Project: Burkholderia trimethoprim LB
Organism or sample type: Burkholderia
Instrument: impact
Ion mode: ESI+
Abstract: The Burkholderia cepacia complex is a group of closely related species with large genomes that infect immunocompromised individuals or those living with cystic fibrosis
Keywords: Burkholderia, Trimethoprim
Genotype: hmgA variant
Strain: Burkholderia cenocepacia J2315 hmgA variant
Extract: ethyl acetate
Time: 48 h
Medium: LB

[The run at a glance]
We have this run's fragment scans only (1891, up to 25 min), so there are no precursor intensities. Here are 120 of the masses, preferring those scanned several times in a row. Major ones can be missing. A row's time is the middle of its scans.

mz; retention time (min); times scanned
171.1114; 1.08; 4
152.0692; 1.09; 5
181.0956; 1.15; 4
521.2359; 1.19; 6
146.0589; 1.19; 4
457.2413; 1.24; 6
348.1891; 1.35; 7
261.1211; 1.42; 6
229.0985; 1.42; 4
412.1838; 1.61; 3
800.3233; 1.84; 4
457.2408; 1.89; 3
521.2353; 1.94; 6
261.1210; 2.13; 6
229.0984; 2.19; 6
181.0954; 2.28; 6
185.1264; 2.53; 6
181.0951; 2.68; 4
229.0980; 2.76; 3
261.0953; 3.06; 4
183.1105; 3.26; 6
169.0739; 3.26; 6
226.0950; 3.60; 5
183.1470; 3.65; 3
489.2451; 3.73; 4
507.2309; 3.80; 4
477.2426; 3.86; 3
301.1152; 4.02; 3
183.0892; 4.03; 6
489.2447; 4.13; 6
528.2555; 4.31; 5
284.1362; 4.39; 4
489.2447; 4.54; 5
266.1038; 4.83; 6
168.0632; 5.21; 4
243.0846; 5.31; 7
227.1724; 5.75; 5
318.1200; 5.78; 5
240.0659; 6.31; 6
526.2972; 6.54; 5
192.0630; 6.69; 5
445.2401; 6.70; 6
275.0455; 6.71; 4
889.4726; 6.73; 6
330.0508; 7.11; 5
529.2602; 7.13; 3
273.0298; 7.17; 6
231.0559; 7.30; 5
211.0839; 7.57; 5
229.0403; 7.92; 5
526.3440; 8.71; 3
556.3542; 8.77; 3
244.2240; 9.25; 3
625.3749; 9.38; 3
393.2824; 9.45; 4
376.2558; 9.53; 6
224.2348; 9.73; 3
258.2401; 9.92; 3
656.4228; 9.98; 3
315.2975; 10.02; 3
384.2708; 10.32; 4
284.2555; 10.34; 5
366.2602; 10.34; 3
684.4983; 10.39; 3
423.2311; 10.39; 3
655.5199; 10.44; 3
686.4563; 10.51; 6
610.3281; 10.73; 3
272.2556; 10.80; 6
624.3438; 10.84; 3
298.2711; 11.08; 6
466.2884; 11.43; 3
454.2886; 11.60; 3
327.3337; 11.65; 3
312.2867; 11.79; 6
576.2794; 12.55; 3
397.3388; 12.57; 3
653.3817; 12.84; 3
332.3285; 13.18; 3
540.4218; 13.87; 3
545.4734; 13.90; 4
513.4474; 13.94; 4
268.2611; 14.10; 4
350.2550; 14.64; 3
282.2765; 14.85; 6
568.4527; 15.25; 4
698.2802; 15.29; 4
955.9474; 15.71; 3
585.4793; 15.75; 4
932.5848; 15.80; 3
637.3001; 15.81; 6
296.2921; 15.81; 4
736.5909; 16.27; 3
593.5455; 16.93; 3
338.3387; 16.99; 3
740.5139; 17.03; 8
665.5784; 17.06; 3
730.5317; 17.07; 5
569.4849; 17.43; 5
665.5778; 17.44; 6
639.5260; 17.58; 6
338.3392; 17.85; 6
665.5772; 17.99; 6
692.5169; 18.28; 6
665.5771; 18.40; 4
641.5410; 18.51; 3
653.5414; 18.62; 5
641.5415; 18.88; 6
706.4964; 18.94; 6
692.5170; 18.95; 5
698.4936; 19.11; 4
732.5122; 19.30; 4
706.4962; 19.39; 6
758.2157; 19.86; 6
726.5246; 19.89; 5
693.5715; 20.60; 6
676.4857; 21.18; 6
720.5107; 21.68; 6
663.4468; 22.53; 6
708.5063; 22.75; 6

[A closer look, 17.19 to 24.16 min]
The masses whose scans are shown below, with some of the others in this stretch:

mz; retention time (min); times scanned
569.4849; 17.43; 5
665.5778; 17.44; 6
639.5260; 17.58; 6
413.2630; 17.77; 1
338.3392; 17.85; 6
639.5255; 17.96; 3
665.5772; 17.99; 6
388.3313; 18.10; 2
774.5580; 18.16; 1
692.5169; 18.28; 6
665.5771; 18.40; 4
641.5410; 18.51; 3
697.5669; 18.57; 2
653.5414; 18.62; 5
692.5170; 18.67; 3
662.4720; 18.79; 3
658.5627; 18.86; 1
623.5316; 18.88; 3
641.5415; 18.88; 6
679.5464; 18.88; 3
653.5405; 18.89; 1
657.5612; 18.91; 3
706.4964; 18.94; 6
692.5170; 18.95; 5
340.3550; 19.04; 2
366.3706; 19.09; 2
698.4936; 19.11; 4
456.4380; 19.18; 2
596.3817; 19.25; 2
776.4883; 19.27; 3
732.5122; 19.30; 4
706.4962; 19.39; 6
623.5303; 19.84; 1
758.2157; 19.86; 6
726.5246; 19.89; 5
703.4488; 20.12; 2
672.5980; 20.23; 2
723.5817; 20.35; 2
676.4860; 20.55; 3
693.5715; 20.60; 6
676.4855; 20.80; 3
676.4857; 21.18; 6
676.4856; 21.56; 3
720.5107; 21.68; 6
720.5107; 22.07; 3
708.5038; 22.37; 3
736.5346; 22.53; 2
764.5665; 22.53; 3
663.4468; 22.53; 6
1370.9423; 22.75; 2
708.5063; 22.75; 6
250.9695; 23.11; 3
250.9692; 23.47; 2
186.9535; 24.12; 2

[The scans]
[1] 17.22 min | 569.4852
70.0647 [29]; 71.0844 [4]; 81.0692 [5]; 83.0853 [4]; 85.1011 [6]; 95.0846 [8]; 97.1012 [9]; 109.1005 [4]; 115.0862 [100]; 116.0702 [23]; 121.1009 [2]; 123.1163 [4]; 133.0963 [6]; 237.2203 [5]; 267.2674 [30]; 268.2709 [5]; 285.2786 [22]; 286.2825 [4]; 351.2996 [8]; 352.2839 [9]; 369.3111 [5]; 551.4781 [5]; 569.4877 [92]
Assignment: Likely formula C33H64N2O5 ([M+H]+, ion C33H65N2O5+). Estimated probability 0.99. Likely class: Carboxylic acids and derivatives.
Assigned peaks: 569.4877: C33H65N2O5+ precursor | 551.4781: C33H63N2O4+ loss of H2O | 369.3111: C21H41N2O3+ | 352.2839: C21H38NO3+ | 351.2996: C21H39N2O2+ | 285.2786: C18H37O2+ | 267.2674: C18H35O+ | 237.2203: C16H29O+ | 133.0963: C5H13N2O2+ | 116.0702: C5H10NO2+ | 115.0862: C5H11N2O+ | 97.1012: C7H13+ | 95.0846: C7H11+ | 85.1011: C6H13+ | 83.0853: C6H11+ | 81.0692: C6H9+ | 70.0647: C4H8N+
Ranked candidates for C33H64N2O5 [M+H]+: 5-amino-2-(8-dodecanoyloxyhexadecanoylamino)pentanoic acid, CCCCCCCCCCCC(=O)OC(CCCCCCCC)CCCCCCC(=O)NC(CCCN)C(=O)O, p=0.20 | CCCCCCCCCCCCCC(CC(=O)NC(CCCN)C(=O)O)OC(=O)CCCCCCCCCCC (in silico), p=0.06 | CCCCCCCCCCCC(=O)OC(CCCCCCC)CCCCCCCC(=O)NC(CCCN)C(=O)O (in silico), p=0.03 | not listed, p=0.71

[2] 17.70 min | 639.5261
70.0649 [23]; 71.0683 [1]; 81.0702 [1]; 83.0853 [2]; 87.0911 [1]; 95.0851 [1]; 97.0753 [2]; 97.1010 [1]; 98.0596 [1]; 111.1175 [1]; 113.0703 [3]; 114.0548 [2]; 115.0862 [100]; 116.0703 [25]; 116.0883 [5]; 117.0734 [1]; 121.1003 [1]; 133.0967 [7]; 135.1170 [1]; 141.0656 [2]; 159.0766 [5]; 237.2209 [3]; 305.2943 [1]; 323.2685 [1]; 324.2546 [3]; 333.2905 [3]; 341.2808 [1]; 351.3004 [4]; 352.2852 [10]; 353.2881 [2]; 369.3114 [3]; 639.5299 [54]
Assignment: Likely formula C37H70N2O6 ([M+H]+, ion C37H71N2O6+). Estimated probability 0.91. Likely class: Carboxylic acids and derivatives.
Assigned peaks: 639.5299: C37H71N2O6+ precursor | 159.0766: C6H11N2O3+ | 133.0967: C5H13N2O2+ | 116.0703: C5H10NO2+ | 115.0862: C5H11N2O+ | 70.0649: C4H8N+

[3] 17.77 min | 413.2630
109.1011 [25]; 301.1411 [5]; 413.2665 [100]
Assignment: Ion formula C24H38NaO4+; adduct and structure open. This scan alone may not settle the call. Estimated probability 0.94.
Assigned peaks: 413.2665: C24H38NaO4+ precursor | 301.1411: C16H22NaO4+ | 109.1011: C8H13+
Ranked candidates for C24H38O4 [M+Na]+: Dioctyl Phthalate, CCCCCCCCOC(=O)c1ccccc1C(=O)OCCCCCCCC, p=0.28 | Diisooctyl phthalate, CC(C)CCCCCOC(=O)c1ccccc1C(=O)OCCCCCC(C)C, p=0.05 | not listed, p=0.67

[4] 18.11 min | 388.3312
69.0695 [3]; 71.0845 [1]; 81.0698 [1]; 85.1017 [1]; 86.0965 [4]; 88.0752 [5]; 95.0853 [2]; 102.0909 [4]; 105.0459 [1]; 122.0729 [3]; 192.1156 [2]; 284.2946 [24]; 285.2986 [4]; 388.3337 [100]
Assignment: Ion formula C23H47ClNO+; adduct and structure open. Estimated probability 0.98. Likely class: Fatty Acyls.
Assigned peaks: 388.3337: C23H47ClNO+ precursor | 284.2946: C18H38NO+ | 122.0729: C5H13ClN+ | 105.0459: C5H10Cl+ | 102.0909: C5H12NO+ | 95.0853: C7H11+ | 88.0752: C4H10NO+ | 86.0965: C5H12N+ | 85.1017: C6H13+ | 81.0698: C6H9+ | 71.0845: C5H11+ | 69.0695: C5H9+

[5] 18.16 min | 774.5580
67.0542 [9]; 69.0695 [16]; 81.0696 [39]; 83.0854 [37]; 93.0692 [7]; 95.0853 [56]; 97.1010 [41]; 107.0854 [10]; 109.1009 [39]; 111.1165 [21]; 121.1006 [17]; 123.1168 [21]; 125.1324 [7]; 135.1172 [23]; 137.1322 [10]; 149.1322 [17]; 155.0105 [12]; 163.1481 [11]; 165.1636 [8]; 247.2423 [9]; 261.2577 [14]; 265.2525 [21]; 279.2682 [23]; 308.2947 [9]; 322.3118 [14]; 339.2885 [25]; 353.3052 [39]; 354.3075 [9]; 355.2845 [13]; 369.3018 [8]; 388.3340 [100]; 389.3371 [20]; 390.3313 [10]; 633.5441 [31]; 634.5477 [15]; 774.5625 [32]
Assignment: Likely formula C42H80NO9P ([M+H]+, ion C42H81NO9P+). Estimated probability 0.77. Likely class: Glycerophospholipids.
Assigned peaks: 774.5625: C42H81NO9P+ precursor | 633.5441: C40H73O5+ | 355.2845: C21H39O4+ | 353.3052: C22H41O3+ | 339.2885: C21H39O3+ | 308.2947: C20H38NO+ | 279.2682: C19H35O+ | 265.2525: C18H33O+ | 261.2577: C19H33+ | 247.2423: C18H31+ | 165.1636: C12H21+ | 163.1481: C12H19+ | 155.0105: C3H8O5P+ | 149.1322: C11H17+ | 137.1322: C10H17+ | 135.1172: C10H15+ | 125.1324: C9H17+ | 123.1168: C9H15+ | 121.1006: C9H13+ | 111.1165: C8H15+ | 109.1009: C8H13+ | 107.0854: C8H11+ | 97.1010: C7H13+ | 95.0853: C7H11+ | 93.0692: C7H9+ | 83.0854: C6H11+ | 81.0696: C6H9+ | 69.0695: C5H9+ | 67.0542: C5H7+

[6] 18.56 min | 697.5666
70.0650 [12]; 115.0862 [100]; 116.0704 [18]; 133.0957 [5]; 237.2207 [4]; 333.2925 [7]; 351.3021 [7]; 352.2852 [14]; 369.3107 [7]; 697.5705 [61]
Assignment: Ion formula C40H77N2O7+; adduct and structure open. Estimated probability 0.97. Likely class: Carboxylic acids and derivatives.
Assigned peaks: 697.5705: C40H77N2O7+ precursor | 369.3107: C21H41N2O3+ | 352.2852: C24H36N2+• | 237.2207: C16H29O+ | 116.0704: C5H10NO2+ | 115.0862: C5H11N2O+ | 70.0650: C4H8N+

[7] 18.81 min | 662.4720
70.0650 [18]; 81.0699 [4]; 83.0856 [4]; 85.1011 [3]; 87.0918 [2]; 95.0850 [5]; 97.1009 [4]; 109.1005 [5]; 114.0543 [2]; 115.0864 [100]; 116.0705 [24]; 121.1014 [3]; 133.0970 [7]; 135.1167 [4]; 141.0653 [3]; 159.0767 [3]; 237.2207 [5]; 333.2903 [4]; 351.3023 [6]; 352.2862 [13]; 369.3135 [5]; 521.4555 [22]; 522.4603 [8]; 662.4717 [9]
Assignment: Tentative composition C37H69KNO6+. This ion alone may not settle the call. Much of the strong signal is not assigned to this ion.

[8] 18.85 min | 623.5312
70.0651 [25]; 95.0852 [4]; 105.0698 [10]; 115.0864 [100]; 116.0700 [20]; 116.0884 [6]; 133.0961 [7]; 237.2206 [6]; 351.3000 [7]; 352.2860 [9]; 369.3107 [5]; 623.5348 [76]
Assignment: Likely formula C37H70N2O5 ([M+H]+, ion C37H71N2O5+). Estimated probability 0.84. Likely class: Carboxylic acids and derivatives.
Assigned peaks: 623.5348: C37H71N2O5+ precursor | 369.3107: C21H41N2O3+ | 351.3000: C21H39N2O2+ | 237.2206: C16H29O+ | 133.0961: C5H13N2O2+ | 116.0700: C5H10NO2+ | 115.0864: C5H11N2O+ | 105.0698: C8H9+ | 70.0651: C4H8N+
Ranked candidates for C37H70N2O5 [M+H]+: CCCCCCC=CCCCCCCCC(=O)OC(CCCCCCCC)CCCCCCC(=O)NC(CCCN)C(=O)O, p=0.18 | CCCCCCC=CCCCCCCCC(=O)OC(CCCCCCCCCCCCC)CC(=O)NC(CCCN)C(=O)O (in silico), p=0.06 | not listed, p=0.76

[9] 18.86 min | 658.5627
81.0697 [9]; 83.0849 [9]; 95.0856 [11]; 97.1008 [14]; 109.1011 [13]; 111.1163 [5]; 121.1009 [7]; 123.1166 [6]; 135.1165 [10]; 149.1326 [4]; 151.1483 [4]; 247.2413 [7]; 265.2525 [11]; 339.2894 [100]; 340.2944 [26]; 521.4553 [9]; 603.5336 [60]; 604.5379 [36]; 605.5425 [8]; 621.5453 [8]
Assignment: Tentative composition C39H77O7+.

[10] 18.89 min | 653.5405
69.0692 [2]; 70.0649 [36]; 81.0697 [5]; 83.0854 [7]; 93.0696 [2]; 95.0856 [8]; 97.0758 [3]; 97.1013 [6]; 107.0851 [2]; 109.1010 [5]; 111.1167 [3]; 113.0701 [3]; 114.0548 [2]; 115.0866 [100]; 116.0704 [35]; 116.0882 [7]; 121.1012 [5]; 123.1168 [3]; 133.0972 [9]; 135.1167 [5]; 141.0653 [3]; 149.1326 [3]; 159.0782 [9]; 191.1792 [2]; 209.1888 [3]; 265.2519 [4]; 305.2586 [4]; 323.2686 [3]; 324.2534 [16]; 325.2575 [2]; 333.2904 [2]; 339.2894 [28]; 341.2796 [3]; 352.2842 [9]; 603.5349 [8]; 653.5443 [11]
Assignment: Likely formula C38H72N2O6 ([M+H]+, ion C38H73N2O6+). Estimated probability 0.95. Likely class: Carboxylic acids and derivatives.
Assigned peaks: 653.5443: C38H73N2O6+ precursor | 352.2842: C21H38NO3+ | 339.2894: C21H39O3+ | 324.2534: C19H34NO3+ | 305.2586: C19H33N2O+ | 265.2519: C18H33O+ | 135.1167: C10H15+ | 133.0972: C5H13N2O2+ | 121.1012: C9H13+ | 116.0704: C5H10NO2+ | 115.0866: C5H11N2O+ | 109.1010: C8H13+ | 97.1013: C7H13+ | 95.0856: C7H11+ | 83.0854: C6H11+ | 81.0697: C6H9+ | 70.0649: C4H8N+
Ranked candidates for C38H72N2O6 [M+H]+: CCCCCCCCCCCC(CC(=O)NC(CCCN)C(=O)O)OC(=O)CC(O)CCCCCCCC1CC1CCCCCC (in silico), p=0.10 | CCCCCCCCCCCC(CC(=O)NC(CCCN)C(=O)O)OC(=O)C(O)CCCCCCCCC1CC1CCCCCC (in silico), p=0.05 | not listed, p=0.85

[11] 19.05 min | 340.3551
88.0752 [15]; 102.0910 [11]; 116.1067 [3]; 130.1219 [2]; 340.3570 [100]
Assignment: Ion formula C22H46NO+; adduct and structure open. Estimated probability 0.91.
Assigned peaks: 340.3570: C22H46NO+ precursor | 130.1219: C7H16NO+ | 116.1067: C6H14NO+ | 102.0910: C5H12NO+ | 88.0752: C4H10NO+
Ranked candidates for C22H45NO [M+H]+: Docosanamide, CCCCCCCCCCCCCCCCCCCCCC(N)=O, p=0.42 | not listed, p=0.58

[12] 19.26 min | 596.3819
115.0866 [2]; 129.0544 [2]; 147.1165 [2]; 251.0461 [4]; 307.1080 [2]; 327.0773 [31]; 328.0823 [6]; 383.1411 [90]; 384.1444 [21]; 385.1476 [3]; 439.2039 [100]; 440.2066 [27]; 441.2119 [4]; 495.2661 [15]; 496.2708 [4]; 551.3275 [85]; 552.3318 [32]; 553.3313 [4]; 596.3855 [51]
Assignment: Neutral losses: C2H7N to 551.3275. Candidate ion formulas, none certain: C29H55N3NaO8+ 0.10. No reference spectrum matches.

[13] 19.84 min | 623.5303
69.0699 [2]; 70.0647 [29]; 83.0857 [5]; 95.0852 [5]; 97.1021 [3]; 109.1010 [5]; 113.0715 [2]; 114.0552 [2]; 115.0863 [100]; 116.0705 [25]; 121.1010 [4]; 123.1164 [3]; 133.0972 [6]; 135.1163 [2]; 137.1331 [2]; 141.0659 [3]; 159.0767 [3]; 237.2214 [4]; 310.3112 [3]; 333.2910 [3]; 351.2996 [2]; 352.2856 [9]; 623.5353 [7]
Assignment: Likely formula C37H70N2O5 ([M+H]+, ion C37H71N2O5+). Estimated probability 0.97. Likely class: Carboxylic acids and derivatives.
Assigned peaks: 623.5353: C37H71N2O5+ precursor | 133.0972: C5H13N2O2+ | 116.0705: C5H10NO2+ | 115.0863: C5H11N2O+ | 109.1010: C8H13+ | 95.0852: C7H11+ | 83.0857: C6H11+ | 70.0647: C4H8N+
Ranked candidates for C37H70N2O5 [M+H]+: CCCCCCC=CCCCCCCCC(=O)OC(CCCCCCCCCCCCC)CC(=O)NC(CCCN)C(=O)O (in silico), p=0.12 | CCCCCCC=CCCCCCCCC(=O)OC(CCCCCCCC)CCCCCCC(=O)NC(CCCN)C(=O)O, p=0.10 | CCCCCCC=CCCCCCCCC(=O)OC(CCCCCCC)CCCCCCCC(=O)NC(CCCN)C(=O)O (in silico), p=0.03 | not listed, p=0.75

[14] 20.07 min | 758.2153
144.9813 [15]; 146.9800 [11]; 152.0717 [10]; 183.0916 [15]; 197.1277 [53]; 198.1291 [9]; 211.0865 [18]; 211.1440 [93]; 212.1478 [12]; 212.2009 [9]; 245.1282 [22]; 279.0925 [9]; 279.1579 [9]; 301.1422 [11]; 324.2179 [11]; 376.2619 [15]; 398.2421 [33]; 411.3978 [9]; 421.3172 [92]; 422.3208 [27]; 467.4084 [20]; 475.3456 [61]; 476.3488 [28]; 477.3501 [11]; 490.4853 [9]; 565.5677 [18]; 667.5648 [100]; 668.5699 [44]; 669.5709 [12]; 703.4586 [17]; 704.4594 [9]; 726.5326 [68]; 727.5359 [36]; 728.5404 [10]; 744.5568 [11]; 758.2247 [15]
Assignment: Reads as siloxane background ion. This scan alone may not settle the call. Estimated probability 0.93.

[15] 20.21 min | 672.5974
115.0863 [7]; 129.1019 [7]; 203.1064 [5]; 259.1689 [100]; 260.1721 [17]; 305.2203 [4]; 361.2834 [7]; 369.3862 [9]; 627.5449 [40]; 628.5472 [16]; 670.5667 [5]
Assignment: Neutral losses: C2H7N to 627.5449. By mass alone: 129.1019 C6H13N2O+, 115.0863 C5H11N2O+. Candidate ion formulas, none certain: C42H78N3O3+ 0.46. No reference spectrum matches.

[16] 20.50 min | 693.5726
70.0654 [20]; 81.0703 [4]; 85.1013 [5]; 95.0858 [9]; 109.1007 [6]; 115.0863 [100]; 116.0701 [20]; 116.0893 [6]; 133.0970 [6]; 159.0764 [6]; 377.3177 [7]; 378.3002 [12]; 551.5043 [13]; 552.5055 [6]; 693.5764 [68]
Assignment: Likely formula C41H76N2O6 ([M+H]+, ion C41H77N2O6+). Estimated probability 0.93.
Assigned peaks: 693.5764: C41H77N2O6+ precursor | 551.5043: C38H65NO+• | 378.3002: C23H40NO3+ | 159.0764: C6H11N2O3+ | 133.0970: C5H13N2O2+ | 116.0701: C5H10NO2+ | 115.0863: C5H11N2O+ | 109.1007: C8H13+ | 95.0858: C7H11+ | 85.1013: C6H13+ | 70.0654: C4H8N+

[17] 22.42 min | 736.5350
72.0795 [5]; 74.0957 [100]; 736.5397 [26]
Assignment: Tentative composition C51H71NNaO+. This scan alone may not settle the call. Estimated probability 0.75.
Assigned peaks: 736.5397: C51H71NNaO+ precursor | 74.0957: C4H12N+

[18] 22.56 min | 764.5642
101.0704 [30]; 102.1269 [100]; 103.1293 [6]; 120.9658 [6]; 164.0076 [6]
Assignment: By mass alone: 102.1269 C6H16N+, 101.0704 C4H9N2O+. Formula: undetermined. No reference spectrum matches.

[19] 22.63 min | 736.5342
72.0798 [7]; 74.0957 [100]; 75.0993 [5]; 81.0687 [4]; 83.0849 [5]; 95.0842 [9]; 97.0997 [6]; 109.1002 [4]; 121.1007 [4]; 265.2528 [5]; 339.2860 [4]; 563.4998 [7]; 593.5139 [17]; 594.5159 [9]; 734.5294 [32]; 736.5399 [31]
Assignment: Tentative composition C51H71NNaO+. This scan alone may not settle the call. Estimated probability 0.64.
Assigned peaks: 736.5399: C51H71NNaO+ precursor | 265.2528: C18H33O+ | 121.1007: C9H13+ | 109.1002: C8H13+ | 83.0849: C6H11+ | 74.0957: C4H12N+ | 72.0798: C4H10N+

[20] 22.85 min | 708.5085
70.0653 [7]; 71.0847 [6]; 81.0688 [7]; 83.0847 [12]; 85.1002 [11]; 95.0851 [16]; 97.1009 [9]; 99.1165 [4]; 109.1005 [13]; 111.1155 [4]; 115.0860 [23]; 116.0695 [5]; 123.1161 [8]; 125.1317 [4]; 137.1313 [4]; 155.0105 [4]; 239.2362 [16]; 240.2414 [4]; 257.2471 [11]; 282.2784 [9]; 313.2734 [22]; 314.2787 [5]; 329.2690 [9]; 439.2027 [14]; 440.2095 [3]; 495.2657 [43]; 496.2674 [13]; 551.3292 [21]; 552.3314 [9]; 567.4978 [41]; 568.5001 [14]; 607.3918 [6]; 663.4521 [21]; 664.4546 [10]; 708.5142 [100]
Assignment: Ion formula C37H75NO9P+; adduct and structure open. Estimated probability 0.93. Likely class: Glycerophospholipids. This scan alone may not settle the call.
Assigned peaks: 708.5142: C37H75NO9P+ precursor | 664.4546: C34H67NO9P+ loss of C3H8 | 567.4978: C35H67O5+ | 329.2690: C19H37O4+ | 313.2734: C19H37O3+ | 282.2784: C18H36NO+ | 257.2471: C16H33O2+ | 239.2362: C16H31O+ | 155.0105: C3H8O5P+ | 137.1313: C10H17+ | 125.1317: C9H17+ | 123.1161: C9H15+ | 116.0695: C5H10NO2+ | 109.1005: C8H13+ | 99.1165: C7H15+ | 97.1009: C7H13+ | 95.0851: C7H11+ | 85.1002: C6H13+ | 83.0847: C6H11+ | 81.0688: C6H9+ | 71.0847: C5H11+ | 70.0653: C4H8N+

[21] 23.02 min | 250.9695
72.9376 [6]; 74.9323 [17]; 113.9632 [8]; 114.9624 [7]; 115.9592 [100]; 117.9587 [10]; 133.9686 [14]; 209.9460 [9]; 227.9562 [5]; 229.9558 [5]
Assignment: Reads as inorganic or metal-containing ion. Estimated probability 0.80.

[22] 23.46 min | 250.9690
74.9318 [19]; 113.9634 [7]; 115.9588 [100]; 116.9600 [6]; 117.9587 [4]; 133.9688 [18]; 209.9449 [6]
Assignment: Reads as inorganic or metal-containing ion. Estimated probability 0.80.

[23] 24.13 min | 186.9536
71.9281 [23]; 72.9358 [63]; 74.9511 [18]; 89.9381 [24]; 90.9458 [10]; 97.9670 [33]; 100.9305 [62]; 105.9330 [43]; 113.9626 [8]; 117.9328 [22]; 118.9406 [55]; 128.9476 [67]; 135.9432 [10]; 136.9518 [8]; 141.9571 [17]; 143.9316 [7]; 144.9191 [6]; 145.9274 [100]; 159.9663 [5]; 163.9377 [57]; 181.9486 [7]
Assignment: Reads as inorganic or metal-containing ion. Estimated probability 0.80.

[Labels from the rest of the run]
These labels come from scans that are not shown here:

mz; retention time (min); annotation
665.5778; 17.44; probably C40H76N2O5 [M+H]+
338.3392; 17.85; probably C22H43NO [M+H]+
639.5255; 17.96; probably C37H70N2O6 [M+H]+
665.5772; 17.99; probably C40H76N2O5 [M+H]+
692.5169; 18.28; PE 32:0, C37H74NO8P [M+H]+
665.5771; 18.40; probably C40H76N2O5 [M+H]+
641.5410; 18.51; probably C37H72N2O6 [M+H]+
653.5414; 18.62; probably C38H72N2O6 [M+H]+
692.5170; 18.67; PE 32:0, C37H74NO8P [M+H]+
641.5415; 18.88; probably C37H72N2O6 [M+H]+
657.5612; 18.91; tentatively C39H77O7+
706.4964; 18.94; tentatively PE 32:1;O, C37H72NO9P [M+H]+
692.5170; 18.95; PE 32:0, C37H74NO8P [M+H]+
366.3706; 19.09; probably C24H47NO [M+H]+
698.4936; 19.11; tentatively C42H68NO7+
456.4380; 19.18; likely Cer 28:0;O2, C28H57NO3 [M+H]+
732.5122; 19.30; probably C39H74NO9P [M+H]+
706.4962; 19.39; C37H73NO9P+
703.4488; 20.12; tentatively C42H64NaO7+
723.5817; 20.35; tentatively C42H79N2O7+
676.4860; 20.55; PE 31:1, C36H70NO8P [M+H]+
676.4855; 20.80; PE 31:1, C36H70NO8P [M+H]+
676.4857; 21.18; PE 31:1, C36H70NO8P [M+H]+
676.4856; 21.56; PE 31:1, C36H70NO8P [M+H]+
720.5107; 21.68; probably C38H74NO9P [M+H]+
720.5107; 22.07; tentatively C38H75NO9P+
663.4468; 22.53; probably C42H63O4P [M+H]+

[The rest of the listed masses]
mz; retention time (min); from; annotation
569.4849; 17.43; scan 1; probably C33H64N2O5 [M+H]+
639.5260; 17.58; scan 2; probably C37H70N2O6 [M+H]+
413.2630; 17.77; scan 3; probably C24H38NaO4+
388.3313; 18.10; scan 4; C23H47ClNO+
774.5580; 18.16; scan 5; probably C42H80NO9P [M+H]+
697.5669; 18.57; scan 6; C40H77N2O7+
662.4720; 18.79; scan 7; tentatively C37H69KNO6+ (the spectrum may be mixed)
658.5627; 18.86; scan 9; perhaps an isotope peak of C39H77O7+
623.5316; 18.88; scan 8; probably C37H70N2O5 [M+H]+
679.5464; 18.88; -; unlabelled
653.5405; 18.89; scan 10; probably C38H72N2O6 [M+H]+
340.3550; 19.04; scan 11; C22H46NO+
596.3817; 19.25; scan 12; unlabelled
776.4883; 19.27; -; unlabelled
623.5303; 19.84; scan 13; probably C37H70N2O5 [M+H]+
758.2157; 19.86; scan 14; probably a siloxane background ion
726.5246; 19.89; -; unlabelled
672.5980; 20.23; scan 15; unlabelled
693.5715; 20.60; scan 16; probably C41H76N2O6 [M+H]+
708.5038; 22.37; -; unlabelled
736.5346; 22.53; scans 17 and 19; tentatively C51H71NNaO+
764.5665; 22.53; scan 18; unlabelled
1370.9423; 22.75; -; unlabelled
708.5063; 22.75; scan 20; probably C37H75NO9P+
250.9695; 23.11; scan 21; probably an inorganic or metal-containing ion
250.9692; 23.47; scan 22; probably an inorganic or metal-containing ion
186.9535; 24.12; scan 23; probably an inorganic or metal-containing ion